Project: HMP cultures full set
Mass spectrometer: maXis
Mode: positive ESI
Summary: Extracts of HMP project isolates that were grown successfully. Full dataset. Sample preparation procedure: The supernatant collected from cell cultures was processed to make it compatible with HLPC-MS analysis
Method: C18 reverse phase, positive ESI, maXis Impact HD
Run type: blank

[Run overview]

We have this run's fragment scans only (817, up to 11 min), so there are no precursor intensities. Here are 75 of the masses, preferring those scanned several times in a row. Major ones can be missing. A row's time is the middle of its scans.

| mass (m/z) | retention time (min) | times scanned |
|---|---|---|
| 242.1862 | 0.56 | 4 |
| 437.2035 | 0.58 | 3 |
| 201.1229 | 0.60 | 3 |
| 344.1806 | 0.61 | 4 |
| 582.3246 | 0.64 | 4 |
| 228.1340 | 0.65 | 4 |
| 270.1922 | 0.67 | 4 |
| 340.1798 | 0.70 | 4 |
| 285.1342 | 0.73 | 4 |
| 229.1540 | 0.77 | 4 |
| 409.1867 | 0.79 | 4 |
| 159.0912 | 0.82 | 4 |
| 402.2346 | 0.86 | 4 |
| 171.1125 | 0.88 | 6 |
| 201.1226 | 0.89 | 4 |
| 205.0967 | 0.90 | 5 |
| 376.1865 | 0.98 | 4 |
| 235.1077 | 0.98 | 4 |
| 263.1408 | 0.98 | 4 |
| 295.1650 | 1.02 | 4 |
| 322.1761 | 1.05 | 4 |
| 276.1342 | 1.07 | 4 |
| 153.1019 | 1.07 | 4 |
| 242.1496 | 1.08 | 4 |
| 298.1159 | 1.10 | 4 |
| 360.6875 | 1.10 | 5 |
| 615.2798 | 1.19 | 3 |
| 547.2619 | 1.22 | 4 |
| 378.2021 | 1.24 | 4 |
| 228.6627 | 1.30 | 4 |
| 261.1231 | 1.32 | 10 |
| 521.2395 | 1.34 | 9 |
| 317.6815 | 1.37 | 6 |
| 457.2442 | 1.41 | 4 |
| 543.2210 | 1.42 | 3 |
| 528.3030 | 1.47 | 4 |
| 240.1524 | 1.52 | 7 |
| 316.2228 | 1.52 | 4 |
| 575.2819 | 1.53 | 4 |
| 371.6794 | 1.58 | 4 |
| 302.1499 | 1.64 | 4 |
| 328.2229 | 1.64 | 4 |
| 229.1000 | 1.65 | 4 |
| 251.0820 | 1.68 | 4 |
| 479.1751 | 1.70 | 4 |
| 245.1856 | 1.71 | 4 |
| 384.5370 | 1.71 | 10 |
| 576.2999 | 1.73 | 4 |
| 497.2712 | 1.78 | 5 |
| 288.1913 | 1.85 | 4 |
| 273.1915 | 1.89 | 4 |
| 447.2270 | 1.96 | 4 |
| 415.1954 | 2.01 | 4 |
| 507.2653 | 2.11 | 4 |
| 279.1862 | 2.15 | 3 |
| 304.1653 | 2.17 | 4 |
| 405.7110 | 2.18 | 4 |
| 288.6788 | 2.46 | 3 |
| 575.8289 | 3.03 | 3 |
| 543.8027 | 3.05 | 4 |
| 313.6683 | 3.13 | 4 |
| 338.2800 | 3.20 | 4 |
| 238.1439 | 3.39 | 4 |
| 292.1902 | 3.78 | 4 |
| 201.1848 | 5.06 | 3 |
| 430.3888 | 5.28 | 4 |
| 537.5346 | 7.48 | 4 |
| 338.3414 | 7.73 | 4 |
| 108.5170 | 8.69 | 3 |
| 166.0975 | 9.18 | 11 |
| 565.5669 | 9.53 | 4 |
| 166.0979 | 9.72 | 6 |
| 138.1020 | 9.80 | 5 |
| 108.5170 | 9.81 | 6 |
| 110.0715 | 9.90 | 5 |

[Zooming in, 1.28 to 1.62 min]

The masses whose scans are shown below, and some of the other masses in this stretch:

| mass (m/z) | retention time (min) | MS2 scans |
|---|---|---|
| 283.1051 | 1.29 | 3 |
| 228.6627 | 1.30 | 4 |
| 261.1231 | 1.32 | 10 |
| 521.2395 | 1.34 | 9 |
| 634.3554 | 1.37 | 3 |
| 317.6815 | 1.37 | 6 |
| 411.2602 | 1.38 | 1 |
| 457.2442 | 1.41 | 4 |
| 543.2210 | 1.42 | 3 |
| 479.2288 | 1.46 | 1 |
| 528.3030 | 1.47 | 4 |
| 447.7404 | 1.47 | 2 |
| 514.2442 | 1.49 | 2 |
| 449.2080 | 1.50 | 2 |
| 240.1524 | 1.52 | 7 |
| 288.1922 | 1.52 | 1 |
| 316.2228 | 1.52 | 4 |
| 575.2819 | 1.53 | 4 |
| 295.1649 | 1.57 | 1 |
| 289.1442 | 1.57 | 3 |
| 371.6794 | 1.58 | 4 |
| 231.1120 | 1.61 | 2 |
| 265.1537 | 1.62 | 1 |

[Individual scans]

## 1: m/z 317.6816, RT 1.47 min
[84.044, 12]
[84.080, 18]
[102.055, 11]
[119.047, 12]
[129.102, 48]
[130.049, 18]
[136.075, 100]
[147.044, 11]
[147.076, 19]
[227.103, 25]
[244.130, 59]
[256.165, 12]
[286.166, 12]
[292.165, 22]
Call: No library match. No confident formula. By mass alone: 84.080 C5H10N+, 84.044 C4H6NO+.

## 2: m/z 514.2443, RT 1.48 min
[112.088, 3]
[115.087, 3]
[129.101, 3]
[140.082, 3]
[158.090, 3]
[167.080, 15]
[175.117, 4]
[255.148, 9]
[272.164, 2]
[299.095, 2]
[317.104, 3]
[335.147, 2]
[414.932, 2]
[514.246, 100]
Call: C21H36N7O6S+; most likely C21H35N7O6S as [M+H]+. No structure assigned. A better scan would help confirm this.

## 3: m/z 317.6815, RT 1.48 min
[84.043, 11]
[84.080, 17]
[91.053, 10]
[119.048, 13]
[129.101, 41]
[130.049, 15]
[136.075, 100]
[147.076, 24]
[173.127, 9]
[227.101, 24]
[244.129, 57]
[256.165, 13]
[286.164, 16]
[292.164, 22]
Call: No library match. No confident formula. By mass alone: 84.080 C5H10N+.

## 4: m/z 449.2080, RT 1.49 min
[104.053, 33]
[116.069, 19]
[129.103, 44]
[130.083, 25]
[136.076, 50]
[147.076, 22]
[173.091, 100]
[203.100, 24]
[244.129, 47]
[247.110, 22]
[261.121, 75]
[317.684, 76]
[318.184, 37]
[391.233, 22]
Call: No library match. No confident formula. By mass alone: 147.076 C5H11N2O3+.

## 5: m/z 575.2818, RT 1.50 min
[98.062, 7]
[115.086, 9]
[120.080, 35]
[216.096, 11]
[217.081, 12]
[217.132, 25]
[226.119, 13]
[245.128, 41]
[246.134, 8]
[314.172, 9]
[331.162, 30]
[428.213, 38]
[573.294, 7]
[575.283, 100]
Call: [M+H]+ of C27H38N6O8; probably NC(=O)CCC(NC(=O)C1CCCN1C(=O)C1CCCN1C(=O)C(N)Cc1ccccc1)C(=O)NC(CO)C(=O)O or a near isomer. Class: Polypeptides.

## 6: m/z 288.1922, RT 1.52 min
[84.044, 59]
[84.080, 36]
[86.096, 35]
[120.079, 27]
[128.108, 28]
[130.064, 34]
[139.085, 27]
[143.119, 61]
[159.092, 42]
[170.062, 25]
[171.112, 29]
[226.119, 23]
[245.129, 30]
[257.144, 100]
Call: The ion is C13H26N3O4+. A better scan would help confirm this.

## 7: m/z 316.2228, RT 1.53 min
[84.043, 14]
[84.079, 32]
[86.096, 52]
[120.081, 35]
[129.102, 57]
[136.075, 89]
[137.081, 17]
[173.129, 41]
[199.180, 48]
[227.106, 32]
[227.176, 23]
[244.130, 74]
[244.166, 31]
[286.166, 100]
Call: The ion is C15H30N3O4+. A better scan would help confirm this.

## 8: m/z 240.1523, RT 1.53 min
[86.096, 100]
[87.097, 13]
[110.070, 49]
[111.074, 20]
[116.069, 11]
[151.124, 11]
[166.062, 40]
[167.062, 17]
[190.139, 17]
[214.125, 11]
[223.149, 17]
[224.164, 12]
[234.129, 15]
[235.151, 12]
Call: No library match. No confident formula. By mass alone: 110.070 C5H8N3+, 86.096 C5H12N+.

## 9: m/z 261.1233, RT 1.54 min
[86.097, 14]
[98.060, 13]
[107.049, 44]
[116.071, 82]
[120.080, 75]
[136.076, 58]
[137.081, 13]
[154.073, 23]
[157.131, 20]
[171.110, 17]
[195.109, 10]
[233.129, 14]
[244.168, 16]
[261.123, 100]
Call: [M+H]+ of C14H16N2O3; probably cyclo(tyrosyl-prolyl), O=C1NC(Cc2ccc(O)cc2)C(=O)N2CCCC12 or a near isomer. Class: Carboxylic acids and derivatives. A better scan would help confirm this.

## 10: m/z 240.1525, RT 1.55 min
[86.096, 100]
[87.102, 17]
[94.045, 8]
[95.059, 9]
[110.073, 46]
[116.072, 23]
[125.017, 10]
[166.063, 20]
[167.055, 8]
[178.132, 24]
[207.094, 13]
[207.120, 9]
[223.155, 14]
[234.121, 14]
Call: Fragments: 178.132 C10H16N3+, 125.017 C5H5N2S+, 86.096 C5H12N+. Tentative composition C12H22N3S+. Some main peaks are unassigned, so the spectrum may be mixed.

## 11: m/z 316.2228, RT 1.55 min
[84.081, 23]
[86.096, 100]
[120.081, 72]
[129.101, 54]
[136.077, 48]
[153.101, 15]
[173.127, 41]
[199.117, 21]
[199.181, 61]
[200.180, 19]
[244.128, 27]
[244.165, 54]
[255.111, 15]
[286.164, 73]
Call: The ion is C15H30N3O4+. A better scan would help confirm this.

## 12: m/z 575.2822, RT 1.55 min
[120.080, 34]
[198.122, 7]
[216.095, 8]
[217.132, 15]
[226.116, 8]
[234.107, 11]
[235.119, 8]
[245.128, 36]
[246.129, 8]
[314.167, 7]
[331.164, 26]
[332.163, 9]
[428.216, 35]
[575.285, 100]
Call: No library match. No confident formula. By mass alone: 120.080 C8H10N+.

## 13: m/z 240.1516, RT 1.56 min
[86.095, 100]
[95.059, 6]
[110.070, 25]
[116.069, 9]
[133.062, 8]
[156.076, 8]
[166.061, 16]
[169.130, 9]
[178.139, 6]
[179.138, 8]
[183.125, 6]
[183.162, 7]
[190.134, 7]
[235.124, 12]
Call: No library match. No confident formula.

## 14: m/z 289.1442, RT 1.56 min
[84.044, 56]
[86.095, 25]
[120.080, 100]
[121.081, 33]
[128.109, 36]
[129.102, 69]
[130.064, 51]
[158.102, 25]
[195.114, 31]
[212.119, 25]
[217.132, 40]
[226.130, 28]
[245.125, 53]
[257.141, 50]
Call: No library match. No confident formula. By mass alone: 130.064 C9H8N+, 120.080 C8H10N+, 84.044 C4H6NO+.

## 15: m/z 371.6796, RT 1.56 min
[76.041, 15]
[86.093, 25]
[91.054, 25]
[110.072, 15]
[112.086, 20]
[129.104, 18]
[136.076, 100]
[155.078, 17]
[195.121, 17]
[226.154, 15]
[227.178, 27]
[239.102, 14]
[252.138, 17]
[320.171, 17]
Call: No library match. No confident formula. By mass alone: 136.076 C8H10NO+, 91.054 C7H7+.

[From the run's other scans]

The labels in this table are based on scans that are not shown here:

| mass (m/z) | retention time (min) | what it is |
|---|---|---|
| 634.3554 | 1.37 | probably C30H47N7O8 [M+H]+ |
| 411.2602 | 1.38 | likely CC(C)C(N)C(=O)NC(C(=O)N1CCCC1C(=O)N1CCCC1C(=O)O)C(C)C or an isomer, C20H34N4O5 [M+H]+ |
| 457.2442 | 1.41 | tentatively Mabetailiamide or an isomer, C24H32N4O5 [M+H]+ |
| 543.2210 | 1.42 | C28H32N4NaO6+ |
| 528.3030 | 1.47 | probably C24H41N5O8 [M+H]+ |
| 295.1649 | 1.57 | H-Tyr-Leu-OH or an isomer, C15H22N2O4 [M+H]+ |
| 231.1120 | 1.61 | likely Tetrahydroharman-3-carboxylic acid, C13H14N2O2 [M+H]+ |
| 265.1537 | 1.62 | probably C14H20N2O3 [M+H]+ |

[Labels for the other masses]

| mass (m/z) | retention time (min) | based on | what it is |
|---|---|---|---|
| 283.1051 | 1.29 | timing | probably [M+Na]+ of the molecule that gives 261.1231 (likely cyclo(tyrosyl-prolyl) or an isomer) |
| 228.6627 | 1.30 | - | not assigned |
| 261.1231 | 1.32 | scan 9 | likely cyclo(tyrosyl-prolyl) or an isomer, C14H16N2O3 [M+H]+ |
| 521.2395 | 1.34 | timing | probably [2M+H]+ of the molecule that gives 261.1231 (likely cyclo(tyrosyl-prolyl) or an isomer) |
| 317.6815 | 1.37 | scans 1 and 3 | not assigned |
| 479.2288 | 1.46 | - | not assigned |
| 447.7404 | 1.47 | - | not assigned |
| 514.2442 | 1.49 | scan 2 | probably C21H35N7O6S [M+H]+ |
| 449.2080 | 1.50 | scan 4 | not assigned |
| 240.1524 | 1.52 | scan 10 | tentatively C12H22N3S+ (the spectrum may be mixed) |
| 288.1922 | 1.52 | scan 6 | probably C13H26N3O4+ |
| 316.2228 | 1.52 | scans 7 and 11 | probably C15H30N3O4+ |
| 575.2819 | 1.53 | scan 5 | likely NC(=O)CCC(NC(=O)C1CCCN1C(=O)C1CCCN1C(=O)C(N)Cc1ccccc1)C(=O)NC(CO)C(=O)O or an isomer, C27H38N6O8 [M+H]+ |
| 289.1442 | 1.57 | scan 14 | not assigned |
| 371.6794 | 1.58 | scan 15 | not assigned |

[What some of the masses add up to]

- At 1.32 min, 3 masses probably come from one molecule, likely cyclo(tyrosyl-prolyl) or an isomer (C14H16N2O3): 261.1231 [M+H]+, 283.1051 [M+Na]+ and 521.2395 [2M+H]+.